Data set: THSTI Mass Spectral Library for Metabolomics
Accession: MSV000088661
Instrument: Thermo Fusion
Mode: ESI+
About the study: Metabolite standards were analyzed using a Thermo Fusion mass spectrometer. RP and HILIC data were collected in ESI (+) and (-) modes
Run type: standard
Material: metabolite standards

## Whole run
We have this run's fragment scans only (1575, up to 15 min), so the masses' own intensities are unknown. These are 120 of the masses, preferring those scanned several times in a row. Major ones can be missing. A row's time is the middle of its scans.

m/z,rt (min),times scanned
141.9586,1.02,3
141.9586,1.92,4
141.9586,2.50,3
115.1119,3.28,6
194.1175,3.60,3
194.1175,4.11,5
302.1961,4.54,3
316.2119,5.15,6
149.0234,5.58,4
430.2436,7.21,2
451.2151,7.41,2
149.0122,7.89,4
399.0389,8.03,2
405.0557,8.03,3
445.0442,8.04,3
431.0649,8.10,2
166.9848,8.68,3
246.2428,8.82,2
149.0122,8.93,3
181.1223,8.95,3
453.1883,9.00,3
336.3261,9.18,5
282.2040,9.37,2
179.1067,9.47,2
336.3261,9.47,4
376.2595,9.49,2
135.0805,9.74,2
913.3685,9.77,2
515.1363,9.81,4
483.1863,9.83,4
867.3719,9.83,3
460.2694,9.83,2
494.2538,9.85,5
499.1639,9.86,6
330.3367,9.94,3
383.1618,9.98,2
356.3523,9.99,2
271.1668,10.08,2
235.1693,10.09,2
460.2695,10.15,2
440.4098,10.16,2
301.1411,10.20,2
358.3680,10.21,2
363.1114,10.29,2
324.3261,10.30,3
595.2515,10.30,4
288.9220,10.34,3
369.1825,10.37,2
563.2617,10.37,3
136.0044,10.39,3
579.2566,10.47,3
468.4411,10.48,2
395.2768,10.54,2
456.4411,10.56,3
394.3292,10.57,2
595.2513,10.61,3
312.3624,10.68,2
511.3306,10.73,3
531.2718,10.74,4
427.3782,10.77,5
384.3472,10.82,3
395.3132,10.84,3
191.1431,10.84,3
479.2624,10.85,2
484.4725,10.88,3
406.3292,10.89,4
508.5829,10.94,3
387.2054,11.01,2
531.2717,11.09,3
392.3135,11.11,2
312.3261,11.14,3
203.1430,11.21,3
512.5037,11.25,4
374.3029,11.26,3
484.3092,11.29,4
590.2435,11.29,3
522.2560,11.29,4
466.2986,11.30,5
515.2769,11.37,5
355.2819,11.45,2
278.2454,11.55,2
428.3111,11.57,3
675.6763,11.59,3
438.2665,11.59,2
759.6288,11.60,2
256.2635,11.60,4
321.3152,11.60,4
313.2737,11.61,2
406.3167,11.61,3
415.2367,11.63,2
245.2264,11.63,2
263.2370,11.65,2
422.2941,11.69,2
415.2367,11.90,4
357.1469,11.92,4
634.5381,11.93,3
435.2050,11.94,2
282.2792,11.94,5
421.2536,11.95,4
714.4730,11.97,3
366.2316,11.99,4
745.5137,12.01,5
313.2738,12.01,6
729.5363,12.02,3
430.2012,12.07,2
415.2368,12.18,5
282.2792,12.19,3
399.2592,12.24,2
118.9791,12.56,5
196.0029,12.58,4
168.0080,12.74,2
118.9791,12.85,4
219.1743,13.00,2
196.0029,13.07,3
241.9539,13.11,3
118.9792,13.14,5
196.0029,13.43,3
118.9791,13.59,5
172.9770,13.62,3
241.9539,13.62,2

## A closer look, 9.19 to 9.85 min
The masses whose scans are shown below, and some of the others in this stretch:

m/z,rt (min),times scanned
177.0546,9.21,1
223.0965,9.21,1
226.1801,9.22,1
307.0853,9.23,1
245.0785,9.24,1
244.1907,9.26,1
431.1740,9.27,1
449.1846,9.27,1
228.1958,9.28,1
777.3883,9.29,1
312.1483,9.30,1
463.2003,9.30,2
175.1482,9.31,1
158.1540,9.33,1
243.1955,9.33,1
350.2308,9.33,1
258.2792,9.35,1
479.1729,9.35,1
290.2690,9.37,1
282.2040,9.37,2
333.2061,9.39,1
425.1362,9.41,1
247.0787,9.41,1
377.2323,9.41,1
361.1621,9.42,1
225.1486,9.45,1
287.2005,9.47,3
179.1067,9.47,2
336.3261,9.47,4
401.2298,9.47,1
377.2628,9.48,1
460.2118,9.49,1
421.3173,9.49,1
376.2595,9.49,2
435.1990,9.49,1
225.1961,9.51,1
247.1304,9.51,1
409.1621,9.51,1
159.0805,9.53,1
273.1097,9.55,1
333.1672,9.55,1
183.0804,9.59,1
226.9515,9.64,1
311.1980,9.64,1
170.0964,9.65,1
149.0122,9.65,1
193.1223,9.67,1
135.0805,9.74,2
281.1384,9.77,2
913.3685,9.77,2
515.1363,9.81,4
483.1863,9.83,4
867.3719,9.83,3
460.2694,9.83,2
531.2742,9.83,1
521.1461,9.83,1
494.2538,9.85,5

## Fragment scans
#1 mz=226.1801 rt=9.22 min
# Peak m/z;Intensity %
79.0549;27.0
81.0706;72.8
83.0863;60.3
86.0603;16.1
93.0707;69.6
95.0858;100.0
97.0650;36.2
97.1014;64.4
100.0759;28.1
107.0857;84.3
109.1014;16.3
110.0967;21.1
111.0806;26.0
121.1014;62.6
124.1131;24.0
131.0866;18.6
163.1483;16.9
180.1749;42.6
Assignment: Composition C13H24NO2+; not identified further.
Fragment ions:
- m/z 79.0549 C6H7+
- m/z 81.0706 C6H9+
- m/z 83.0863 C6H11+
- m/z 86.0603 C4H8NO+
- m/z 93.0707 C7H9+
- m/z 95.0858 C7H11+
- m/z 97.0650 C6H9O+
- m/z 97.1014 C7H13+
- m/z 100.0759 C5H10NO+
- m/z 107.0857 C8H11+
- m/z 109.1014 C8H13+
- m/z 110.0967 C7H12N+
- m/z 111.0806 C7H11O+
- m/z 121.1014 C9H13+
- m/z 124.1131 C8H14N+
- m/z 131.0866 C10H11+
- m/z 163.1483 C12H19+ loss of CH5NO2
- m/z 180.1749 C12H22N+ loss of CH2O2

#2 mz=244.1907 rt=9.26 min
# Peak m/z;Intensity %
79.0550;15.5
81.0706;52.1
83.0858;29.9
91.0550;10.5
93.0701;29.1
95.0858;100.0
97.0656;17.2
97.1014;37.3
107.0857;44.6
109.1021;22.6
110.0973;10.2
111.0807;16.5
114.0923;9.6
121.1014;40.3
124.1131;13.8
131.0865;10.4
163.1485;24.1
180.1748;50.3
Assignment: C13H26NO3+; most likely C13H25NO3 as [M+H]+. No structure assigned. Class: Fatty Acyls.
Structure candidates for C13H25NO3 [M+H]+, most likely first:
- 13-amino-13-oxotridecanoic acid, NC(=O)CCCCCCCCCCCC(=O)O (in silico): 13%
- none of these: 87%
Fragment ions:
- m/z 79.0550 C6H7+
- m/z 81.0706 C6H9+
- m/z 83.0858 C6H11+
- m/z 91.0550 C7H7+
- m/z 93.0701 C7H9+
- m/z 95.0858 C7H11+
- m/z 97.0656 C6H9O+
- m/z 97.1014 C7H13+
- m/z 107.0857 C8H11+
- m/z 109.1021 C8H13+
- m/z 110.0973 C7H12N+
- m/z 111.0807 C7H11O+
- m/z 114.0923 C6H12NO+
- m/z 121.1014 C9H13+
- m/z 124.1131 C8H14N+
- m/z 131.0865 C10H11+
- m/z 163.1485 C12H19+
- m/z 180.1748 C12H22N+ loss of CH2O2 + H2O

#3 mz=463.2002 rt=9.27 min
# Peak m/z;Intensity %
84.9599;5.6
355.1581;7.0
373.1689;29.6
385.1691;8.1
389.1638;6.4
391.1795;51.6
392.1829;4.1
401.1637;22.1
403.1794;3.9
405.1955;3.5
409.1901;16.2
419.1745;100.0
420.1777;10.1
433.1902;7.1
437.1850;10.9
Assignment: Candidate ion formulas, none certain: C21H35O9S+, score 0.39.

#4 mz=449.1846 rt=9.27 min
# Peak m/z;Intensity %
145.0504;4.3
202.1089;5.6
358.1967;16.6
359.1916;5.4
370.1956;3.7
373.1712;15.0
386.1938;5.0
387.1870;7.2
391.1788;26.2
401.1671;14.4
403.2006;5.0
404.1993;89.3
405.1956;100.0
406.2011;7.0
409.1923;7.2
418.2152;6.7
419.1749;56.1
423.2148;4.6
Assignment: Neutral losses: CH2O to 419.1749, CO2 to 405.1956.

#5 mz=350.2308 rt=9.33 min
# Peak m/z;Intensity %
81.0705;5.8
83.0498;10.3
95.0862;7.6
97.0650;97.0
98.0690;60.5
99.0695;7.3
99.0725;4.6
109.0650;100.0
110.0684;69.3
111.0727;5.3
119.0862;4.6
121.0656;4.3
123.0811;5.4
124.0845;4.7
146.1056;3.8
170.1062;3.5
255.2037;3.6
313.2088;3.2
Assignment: Low-mass fragments fit 123.0811 C8H11O+, 109.0650 C7H9O+, 97.0650 C6H9O+, 95.0862 C7H11+, 81.0705 C6H9+.

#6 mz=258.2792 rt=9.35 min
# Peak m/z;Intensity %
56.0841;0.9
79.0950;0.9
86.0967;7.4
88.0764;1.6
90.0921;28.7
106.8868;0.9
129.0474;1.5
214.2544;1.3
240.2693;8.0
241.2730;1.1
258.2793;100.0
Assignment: Composition C16H36NO+; not identified further. Class: Organonitrogen compounds.
Structure candidates, most likely first:
- 2-[dodecyl(ethyl)amino]ethanol, CCCCCCCCCCCCN(CC)CCO as [M+H]+: 32%
- dodecyl-(2-hydroxyethyl)-dimethylazanium, CCCCCCCCCCCC[N+](C)(C)CCO as [M]+: 16%
- dodecyl-diethyl-hydroxyazanium, CCCCCCCCCCCC[N+](O)(CC)CC as [M]+: 5%
- none of these: 47%
Fragment ions:
- m/z 86.0967 C5H12N+
- m/z 88.0764 C4H10NO+
- m/z 90.0921 C4H12NO+
- m/z 240.2693 C16H34N+ loss of H2O
- m/z 258.2793 C16H36NO+ precursor

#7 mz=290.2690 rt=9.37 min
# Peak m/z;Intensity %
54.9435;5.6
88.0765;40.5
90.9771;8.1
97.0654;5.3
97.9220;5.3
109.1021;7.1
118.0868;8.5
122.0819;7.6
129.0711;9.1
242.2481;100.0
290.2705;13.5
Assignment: Ion formula probably C16H36NO3+.
Structure candidates for C16H36NO3 [M]+, most likely first:
- dodecyl-hydroxy-bis(2-hydroxyethyl)azanium, CCCCCCCCCCCC[N+](O)(CCO)CCO: 43%
- none of these: 57%
Fragment ions:
- m/z 88.0765 C4H10NO+
- m/z 97.0654 C6H9O+
- m/z 109.1021 C8H13+
- m/z 118.0868 C5H12NO2+
- m/z 122.0819 C4H12NO3+
- m/z 242.2481 C15H32NO+ loss of CH4O2
- m/z 290.2705 C16H36NO3+ precursor

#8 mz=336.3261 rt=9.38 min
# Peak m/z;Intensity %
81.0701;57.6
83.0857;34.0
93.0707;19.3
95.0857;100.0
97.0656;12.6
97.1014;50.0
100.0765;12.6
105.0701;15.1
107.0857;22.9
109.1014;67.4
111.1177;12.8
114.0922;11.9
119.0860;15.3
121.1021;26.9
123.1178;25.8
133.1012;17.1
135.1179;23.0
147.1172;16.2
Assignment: C22H42NO+; most likely C22H41NO as [M+H]+. No structure assigned.
Fragment ions:
- m/z 81.0701 C6H9+
- m/z 83.0857 C6H11+
- m/z 93.0707 C7H9+
- m/z 95.0857 C7H11+
- m/z 97.0656 C6H9O+
- m/z 97.1014 C7H13+
- m/z 100.0765 C5H10NO+
- m/z 105.0701 C8H9+
- m/z 107.0857 C8H11+
- m/z 109.1014 C8H13+
- m/z 111.1177 C8H15+
- m/z 114.0922 C6H12NO+
- m/z 119.0860 C9H11+
- m/z 121.1021 C9H13+
- m/z 123.1178 C9H15+
- m/z 133.1012 C10H13+
- m/z 135.1179 C10H15+
- m/z 147.1172 C11H15+

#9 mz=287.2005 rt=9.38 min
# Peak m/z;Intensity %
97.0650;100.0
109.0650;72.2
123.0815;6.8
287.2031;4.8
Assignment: [M+H]+ of C19H26O2; a weak lead is 4-Androstene-3,17-dione, CC12CCC3C(CCC4=CC(=O)CCC43C)C1CCC2=O or something close to it. Class: Steroids and steroid derivatives.
Structure candidates for C19H26O2 [M+H]+, most likely first:
- 4-Androstene-3,17-dione, CC12CCC3C(CCC4=CC(=O)CCC43C)C1CCC2=O: 31%
- CC1C(=O)CCC2C1CC1C2CCC2=CC(=O)CCC21C: 4%
- none of these: 65%
Fragment ions:
- m/z 97.0650 C6H9O+
- m/z 109.0650 C7H9O+
- m/z 123.0815 C8H11O+
- m/z 287.2031 C19H27O2+ precursor

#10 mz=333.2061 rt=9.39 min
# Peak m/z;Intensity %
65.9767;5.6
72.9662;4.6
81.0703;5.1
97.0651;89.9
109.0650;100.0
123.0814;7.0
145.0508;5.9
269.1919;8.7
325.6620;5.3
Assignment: Tentatively CC12CCC(=O)C=C1CCC1C2CCC2(C)C1CCC2(O)C(=O)O (C20H28O4, [M+H]+). Class: Steroids and steroid derivatives.
Structure candidates for C20H28O4 [M+H]+, most likely first:
- CC12CCC(=O)C=C1CCC1C2CCC2(C)C1CCC2(O)C(=O)O: 63%
- CC12CCC(=O)C=C1CCC1C2CCC2(C)C(OC(=O)O)CCC12: 5%
- none of these: 32%
Fragment ions:
- m/z 81.0703 C6H9+
- m/z 97.0651 C6H9O+
- m/z 109.0650 C7H9O+
- m/z 123.0814 C8H11O+

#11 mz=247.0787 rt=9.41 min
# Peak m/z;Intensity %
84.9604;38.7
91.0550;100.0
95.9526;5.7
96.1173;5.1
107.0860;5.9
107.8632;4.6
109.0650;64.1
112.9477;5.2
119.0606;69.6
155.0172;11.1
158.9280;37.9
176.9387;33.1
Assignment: Tentatively 1-methyl-4-(4-methylphenyl)sulfonylbenzene, Cc1ccc(S(=O)(=O)c2ccc(C)cc2)cc1 (C14H14O2S, [M+H]+). Some main peaks are unassigned, so the spectrum may be mixed.

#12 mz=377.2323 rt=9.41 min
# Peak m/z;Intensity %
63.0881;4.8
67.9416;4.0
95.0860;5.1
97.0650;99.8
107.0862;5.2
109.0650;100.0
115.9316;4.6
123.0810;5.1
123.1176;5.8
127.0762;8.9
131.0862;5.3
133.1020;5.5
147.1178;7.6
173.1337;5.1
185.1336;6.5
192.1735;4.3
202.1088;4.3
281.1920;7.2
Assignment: C22H33O5+; most likely C22H32O5 as [M+H]+. No structure assigned.
Structure candidates for C22H32O5 [M+H]+, most likely first:
- COC1CC2C3CCC4=CC(=O)CCC4(C)C3CCC2(C)C1(O)C(=O)CO: 19%
- CC1CC2C3CCC4=CC(=O)CCC4(C)C3CCC2(C)C1C(=O)C(O)(O)O: 9%
- CC12CCC(=O)C=C1CCC1(CO)C2CCC2(C)C1CCC2(O)C(=O)CO: 8%
- CC12CCC(=O)C=C1CCC1C2CCC2(C)C1CCC2(O)C(O)CC(=O)O (in silico): 3%
- COC(=O)C(O)C1(O)CCC2C3CCC4=CC(=O)CCC4(C)C3CCC21C (in silico): 3%
- none of these: 58%
Fragment ions:
- m/z 95.0860 C7H11+
- m/z 97.0650 C6H9O+
- m/z 107.0862 C8H11+
- m/z 109.0650 C7H9O+
- m/z 123.0810 C8H11O+
- m/z 123.1176 C9H15+
- m/z 127.0762 C7H11O2+
- m/z 131.0862 C10H11+
- m/z 133.1020 C10H13+
- m/z 147.1178 C11H15+
- m/z 173.1337 C13H17+
- m/z 185.1336 C14H17+

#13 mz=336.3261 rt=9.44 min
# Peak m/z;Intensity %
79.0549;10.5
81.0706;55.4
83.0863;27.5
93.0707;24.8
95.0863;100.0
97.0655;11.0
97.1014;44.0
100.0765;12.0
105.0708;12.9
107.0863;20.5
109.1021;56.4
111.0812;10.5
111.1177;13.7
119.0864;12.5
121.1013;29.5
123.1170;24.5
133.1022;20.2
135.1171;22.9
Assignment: C22H42NO+; most likely C22H41NO as [M+H]+. No structure assigned.
Fragment ions:
- m/z 79.0549 C6H7+
- m/z 81.0706 C6H9+
- m/z 83.0863 C6H11+
- m/z 93.0707 C7H9+
- m/z 95.0863 C7H11+
- m/z 97.0655 C6H9O+
- m/z 97.1014 C7H13+
- m/z 100.0765 C5H10NO+
- m/z 105.0708 C8H9+
- m/z 107.0863 C8H11+
- m/z 109.1021 C8H13+
- m/z 111.0812 C7H11O+
- m/z 111.1177 C8H15+
- m/z 119.0864 C9H11+
- m/z 121.1013 C9H13+
- m/z 123.1170 C9H15+
- m/z 133.1022 C10H13+
- m/z 135.1171 C10H15+

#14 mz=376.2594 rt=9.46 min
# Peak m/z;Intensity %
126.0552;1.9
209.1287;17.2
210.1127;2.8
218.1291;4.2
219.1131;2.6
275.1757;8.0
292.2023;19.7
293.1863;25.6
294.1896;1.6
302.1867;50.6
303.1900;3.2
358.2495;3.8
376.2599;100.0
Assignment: Composition C21H34N3O3+; not identified further. Class: Benzene and substituted derivatives.
Fragment ions:
- m/z 209.1287 C11H17N2O2+
- m/z 210.1127 C11H16NO3+
- m/z 218.1291 C12H16N3O+
- m/z 219.1131 C12H15N2O2+
- m/z 275.1757 C16H23N2O2+
- m/z 292.2023 C16H26N3O2+ loss of C5H8O
- m/z 293.1863 C16H25N2O3+ loss of C5H9N
- m/z 302.1867 C17H24N3O2+ loss of C4H10O
- m/z 358.2495 C21H32N3O2+ loss of H2O
- m/z 376.2599 C21H34N3O3+ precursor

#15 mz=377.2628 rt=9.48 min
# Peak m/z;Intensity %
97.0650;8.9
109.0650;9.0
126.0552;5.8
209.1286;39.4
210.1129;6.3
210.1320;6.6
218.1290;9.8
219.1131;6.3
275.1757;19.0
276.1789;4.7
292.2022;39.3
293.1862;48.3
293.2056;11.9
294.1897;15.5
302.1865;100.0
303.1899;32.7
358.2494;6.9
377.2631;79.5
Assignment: Tentatively CC(C)(C)C(=O)Nc1cc(NC(=O)C(C)(C)C)cc(NC(=O)C(C)(C)C)c1 (C21H33N3O3, [M+H]+). Class: Benzene and substituted derivatives. What was isolated is the M+1 isotope of that ion.

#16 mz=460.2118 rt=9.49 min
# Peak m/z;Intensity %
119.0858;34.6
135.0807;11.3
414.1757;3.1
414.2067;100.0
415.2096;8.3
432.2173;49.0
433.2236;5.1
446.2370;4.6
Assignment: C28H30NO5+ fits the precursor's mass; [M+H]+ of C28H29NO5. Structure not assigned.
Fragment ions:
- m/z 119.0858 C9H11+
- m/z 135.0807 C9H11O+
- m/z 414.2067 C27H28NO3+ loss of CH2O2
- m/z 432.2173 C27H30NO4+ loss of CO

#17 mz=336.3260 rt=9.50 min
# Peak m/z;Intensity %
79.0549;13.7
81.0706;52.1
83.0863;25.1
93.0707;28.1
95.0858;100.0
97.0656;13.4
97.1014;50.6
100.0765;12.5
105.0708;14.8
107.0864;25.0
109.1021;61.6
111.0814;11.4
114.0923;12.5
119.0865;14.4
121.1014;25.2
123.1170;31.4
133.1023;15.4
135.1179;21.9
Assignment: C22H42NO+; most likely C22H41NO as [M+H]+. No structure assigned.
Fragment ions:
- m/z 79.0549 C6H7+
- m/z 81.0706 C6H9+
- m/z 83.0863 C6H11+
- m/z 93.0707 C7H9+
- m/z 95.0858 C7H11+
- m/z 97.0656 C6H9O+
- m/z 97.1014 C7H13+
- m/z 100.0765 C5H10NO+
- m/z 105.0708 C8H9+
- m/z 107.0864 C8H11+
- m/z 109.1021 C8H13+
- m/z 111.0814 C7H11O+
- m/z 114.0923 C6H12NO+
- m/z 119.0865 C9H11+
- m/z 121.1014 C9H13+
- m/z 123.1170 C9H15+
- m/z 133.1023 C10H13+
- m/z 135.1179 C10H15+

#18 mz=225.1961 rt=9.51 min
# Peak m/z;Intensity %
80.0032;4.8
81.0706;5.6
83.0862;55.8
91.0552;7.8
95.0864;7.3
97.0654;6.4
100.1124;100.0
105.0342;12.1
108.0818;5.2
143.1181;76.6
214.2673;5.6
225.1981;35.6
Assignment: [M+H]+ of C13H24N2O: Dicyclohexylurea, O=C(NC1CCCCC1)NC1CCCCC1.
Structure candidates for C13H24N2O [M+H]+, most likely first:
- Dicyclohexylurea, O=C(NC1CCCCC1)NC1CCCCC1: 95%
- none of these: 5%
Fragment ions:
- m/z 81.0706 C6H9+
- m/z 83.0862 C6H11+ from *C1CCCCC1
- m/z 91.0552 C7H7+
- m/z 95.0864 C7H11+
- m/z 97.0654 C6H9O+
- m/z 100.1124 C6H14N+ from *NC1CCCCC1
- m/z 105.0342 C7H5O+
- m/z 108.0818 C7H10N+
- m/z 143.1181 C7H15N2O+ from *NC(=O)NC1CCCCC1
- m/z 225.1981 C13H25N2O+ precursor

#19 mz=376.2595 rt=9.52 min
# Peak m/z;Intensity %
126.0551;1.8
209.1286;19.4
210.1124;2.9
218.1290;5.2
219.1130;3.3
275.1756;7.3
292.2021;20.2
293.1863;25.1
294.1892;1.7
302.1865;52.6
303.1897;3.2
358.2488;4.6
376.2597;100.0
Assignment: Composition C21H34N3O3+; not identified further.
Fragment ions:
- m/z 209.1286 C11H17N2O2+
- m/z 210.1124 C11H16NO3+
- m/z 218.1290 C12H16N3O+
- m/z 219.1130 C12H15N2O2+
- m/z 275.1756 C16H23N2O2+
- m/z 292.2021 C16H26N3O2+ loss of C5H8O
- m/z 293.1863 C16H25N2O3+ loss of C5H9N
- m/z 302.1865 C17H24N3O2+ loss of C4H10O
- m/z 358.2488 C21H32N3O2+ loss of H2O
- m/z 376.2597 C21H34N3O3+ precursor

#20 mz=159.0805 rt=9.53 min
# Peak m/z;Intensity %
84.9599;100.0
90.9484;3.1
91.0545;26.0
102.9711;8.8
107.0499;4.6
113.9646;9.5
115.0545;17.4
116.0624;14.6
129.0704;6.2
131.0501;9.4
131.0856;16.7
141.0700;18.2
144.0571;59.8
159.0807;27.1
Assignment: C11H11O+; most likely C11H10O as [M+H]+. No structure assigned.
Fragment ions:
- m/z 91.0545 C7H7+ loss of C4H4O
- m/z 107.0499 C7H7O+ loss of C4H4
- m/z 115.0545 C9H7+ loss of C2H4O
- m/z 116.0624 C9H8+•
- m/z 129.0704 C10H9+ loss of CH2O
- m/z 131.0501 C9H7O+ loss of C2H4
- m/z 131.0856 C10H11+ loss of CO
- m/z 141.0700 C11H9+ loss of H2O
- m/z 144.0571 C10H8O+•
- m/z 159.0807 C11H11O+ precursor

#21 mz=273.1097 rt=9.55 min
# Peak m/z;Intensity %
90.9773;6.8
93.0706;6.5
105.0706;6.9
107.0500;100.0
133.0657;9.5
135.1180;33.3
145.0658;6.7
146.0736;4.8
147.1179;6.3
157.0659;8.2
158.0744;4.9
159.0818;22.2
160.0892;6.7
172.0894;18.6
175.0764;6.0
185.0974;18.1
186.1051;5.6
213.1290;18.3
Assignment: C14H18NaO4+; most likely C14H18O4 as [M+Na]+. No structure assigned. Another ion of the same compound would help confirm this.
Fragment ions:
- m/z 93.0706 C7H9+
- m/z 105.0706 C8H9+
- m/z 107.0500 C7H7O+
- m/z 133.0657 C9H9O+
- m/z 135.1180 C10H15+
- m/z 145.0658 C10H9O+
- m/z 147.1179 C11H15+
- m/z 157.0659 C11H9O+
- m/z 172.0894 C12H12O+•
- m/z 175.0764 C11H11O2+ loss of C3H7NaO2
- m/z 185.0974 C13H13O+

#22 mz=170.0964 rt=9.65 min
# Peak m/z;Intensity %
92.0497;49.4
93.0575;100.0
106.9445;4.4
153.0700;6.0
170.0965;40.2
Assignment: Composition C12H12N+; not identified further.
Fragment ions:
- m/z 92.0497 C6H6N+ loss of C6H6
- m/z 93.0575 C6H7N+•
- m/z 153.0700 C12H9+ loss of NH3
- m/z 170.0965 C12H12N+ precursor

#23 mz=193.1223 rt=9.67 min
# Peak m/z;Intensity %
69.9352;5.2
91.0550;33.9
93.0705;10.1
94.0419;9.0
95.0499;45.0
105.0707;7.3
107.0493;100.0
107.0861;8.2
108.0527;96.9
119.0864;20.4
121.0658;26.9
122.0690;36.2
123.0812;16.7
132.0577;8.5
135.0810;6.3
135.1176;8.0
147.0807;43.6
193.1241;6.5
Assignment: Composition C12H17O2+; not identified further.
Fragment ions:
- m/z 91.0550 C7H7+
- m/z 93.0705 C7H9+
- m/z 95.0499 C6H7O+ loss of C6H10O
- m/z 105.0707 C8H9+ loss of C4H8O2
- m/z 107.0493 C7H7O+ loss of C5H10O
- m/z 107.0861 C8H11+ loss of C4H6O2
- m/z 119.0864 C9H11+ loss of C3H6O2
- m/z 121.0658 C8H9O+ loss of C4H8O
- m/z 123.0812 C8H11O+ loss of C4H6O
- m/z 135.0810 C9H11O+ loss of C3H6O
- m/z 135.1176 C10H15+ loss of C2H2O2
- m/z 147.0807 C10H11O+ loss of C2H6O
- m/z 193.1241 C12H17O2+ precursor

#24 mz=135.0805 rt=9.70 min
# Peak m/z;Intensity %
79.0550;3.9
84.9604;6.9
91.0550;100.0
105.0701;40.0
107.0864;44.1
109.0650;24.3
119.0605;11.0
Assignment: Composition C9H11O+; not identified further.
Fragment ions:
- m/z 91.0550 C7H7+ loss of C2H4O
- m/z 105.0701 C8H9+ loss of CH2O
- m/z 107.0864 C8H11+ loss of CO
- m/z 109.0650 C7H9O+ loss of C2H2

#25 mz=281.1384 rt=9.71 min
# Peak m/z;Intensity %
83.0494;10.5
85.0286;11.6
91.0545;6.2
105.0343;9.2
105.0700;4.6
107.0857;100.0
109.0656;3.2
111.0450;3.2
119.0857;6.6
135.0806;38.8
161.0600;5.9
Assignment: Composition C15H21O5+; not identified further.
Fragment ions:
- m/z 83.0494 C5H7O+
- m/z 85.0286 C4H5O2+
- m/z 91.0545 C7H7+
- m/z 105.0343 C7H5O+
- m/z 105.0700 C8H9+
- m/z 107.0857 C8H11+
- m/z 119.0857 C9H11+
- m/z 135.0806 C9H11O+
- m/z 161.0600 C10H9O2+

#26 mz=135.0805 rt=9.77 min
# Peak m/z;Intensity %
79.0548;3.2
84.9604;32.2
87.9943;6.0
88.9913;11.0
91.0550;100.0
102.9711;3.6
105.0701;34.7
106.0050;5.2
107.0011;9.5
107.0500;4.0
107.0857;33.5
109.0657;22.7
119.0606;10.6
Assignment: Composition C9H11O+; not identified further. Class: Benzene and substituted derivatives.
Structure candidates for C9H10O [M+H]+, most likely first:
- 2,4-Dimethylbenzaldehyde, Cc1ccc(C=O)c(C)c1: 16%
- 3,4-Dimethylbenzaldehyde, Cc1ccc(C=O)cc1C: 5%
- none of these: 79%
Fragment ions:
- m/z 91.0550 C7H7+ loss of C2H4O
- m/z 105.0701 C8H9+ loss of CH2O
- m/z 107.0500 C7H7O+ loss of C2H4
- m/z 107.0857 C8H11+ loss of CO
- m/z 109.0657 C7H9O+ loss of C2H2

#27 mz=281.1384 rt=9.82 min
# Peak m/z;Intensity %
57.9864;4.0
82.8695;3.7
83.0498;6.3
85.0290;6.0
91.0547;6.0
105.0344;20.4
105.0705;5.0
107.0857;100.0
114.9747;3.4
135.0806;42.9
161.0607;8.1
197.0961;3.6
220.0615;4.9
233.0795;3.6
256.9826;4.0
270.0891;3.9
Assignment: Composition C15H21O5+; not identified further.
Fragment ions:
- m/z 83.0498 C5H7O+
- m/z 85.0290 C4H5O2+
- m/z 91.0547 C7H7+
- m/z 105.0344 C7H5O+
- m/z 105.0705 C8H9+
- m/z 107.0857 C8H11+
- m/z 135.0806 C9H11O+
- m/z 161.0607 C10H9O2+

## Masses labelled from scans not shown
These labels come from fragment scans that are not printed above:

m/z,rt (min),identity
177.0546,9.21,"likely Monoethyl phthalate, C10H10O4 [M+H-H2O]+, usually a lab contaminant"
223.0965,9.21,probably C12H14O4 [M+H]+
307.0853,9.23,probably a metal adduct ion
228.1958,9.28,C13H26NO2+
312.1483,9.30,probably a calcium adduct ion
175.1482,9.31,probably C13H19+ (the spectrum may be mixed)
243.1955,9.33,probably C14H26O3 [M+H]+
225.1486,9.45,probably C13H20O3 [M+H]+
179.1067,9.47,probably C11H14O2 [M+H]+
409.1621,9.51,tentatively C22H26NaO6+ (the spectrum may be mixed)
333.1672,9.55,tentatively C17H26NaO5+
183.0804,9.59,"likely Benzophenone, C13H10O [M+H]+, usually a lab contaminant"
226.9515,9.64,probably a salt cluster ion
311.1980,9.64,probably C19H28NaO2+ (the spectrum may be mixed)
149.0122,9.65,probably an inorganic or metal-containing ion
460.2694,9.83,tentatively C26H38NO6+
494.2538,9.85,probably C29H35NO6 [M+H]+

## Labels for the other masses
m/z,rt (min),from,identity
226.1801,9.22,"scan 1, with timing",probably [M+H-H2O]+ of the molecule that gives 244.1907 (C13H25NO3)
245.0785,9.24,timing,probably [M+Na]+ of the molecule that gives 223.0965 (C12H14O4)
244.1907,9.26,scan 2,probably C13H25NO3 [M+H]+
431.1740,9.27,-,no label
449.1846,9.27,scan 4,no label
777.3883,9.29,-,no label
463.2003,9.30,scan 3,no label
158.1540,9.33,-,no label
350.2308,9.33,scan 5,no label
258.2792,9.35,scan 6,C16H36NO+
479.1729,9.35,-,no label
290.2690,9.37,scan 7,tentatively C16H36NO3+
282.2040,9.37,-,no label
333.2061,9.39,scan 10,"tentatively CC12CCC(=O)C=C1CCC1C2CCC2(C)C1CCC2(O)C(=O)O, C20H28O4 [M+H]+"
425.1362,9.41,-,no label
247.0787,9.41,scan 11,"tentatively 1-methyl-4-(4-methylphenyl)sulfonylbenzene, C14H14O2S [M+H]+ (the spectrum may be mixed), usually a lab contaminant"
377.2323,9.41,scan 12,probably C22H32O5 [M+H]+
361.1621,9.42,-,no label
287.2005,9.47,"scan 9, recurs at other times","tentatively 4-Androstene-3,17-dione or an isomer, C19H26O2 [M+H]+ (perhaps background, or a peak's tail)"
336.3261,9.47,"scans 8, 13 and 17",probably C22H41NO [M+H]+
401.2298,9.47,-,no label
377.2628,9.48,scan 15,perhaps an isotope peak of C21H34N3O3+
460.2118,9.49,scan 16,probably C28H29NO5 [M+H]+
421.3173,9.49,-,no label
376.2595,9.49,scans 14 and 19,C21H34N3O3+
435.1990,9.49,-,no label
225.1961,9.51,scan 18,"Dicyclohexylurea, C13H24N2O [M+H]+, usually a lab contaminant"
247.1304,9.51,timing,probably [M+Na]+ of the molecule that gives 225.1486 (C13H20O3)
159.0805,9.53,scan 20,probably C11H10O [M+H]+
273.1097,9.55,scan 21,probably C14H18O4 [M+Na]+
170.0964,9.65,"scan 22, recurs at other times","C12H12N+ (perhaps background, or a peak's tail)"
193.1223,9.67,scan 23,C12H17O2+
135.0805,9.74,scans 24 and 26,C9H11O+
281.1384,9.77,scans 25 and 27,C15H21O5+
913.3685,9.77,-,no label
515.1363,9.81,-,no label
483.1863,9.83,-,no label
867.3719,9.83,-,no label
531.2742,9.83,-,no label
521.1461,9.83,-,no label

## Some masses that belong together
- At 9.21 min, 2 masses probably come from one molecule, C12H14O4: 223.0965 [M+H]+ and 245.0785 [M+Na]+.
- At 9.26 min, 2 masses probably come from one molecule, C13H25NO3: 244.1907 [M+H]+ and 226.1801 [M+H-H2O]+.
- At 9.45 min, 2 masses probably come from one molecule, C13H20O3: 225.1486 [M+H]+ and 247.1304 [M+Na]+.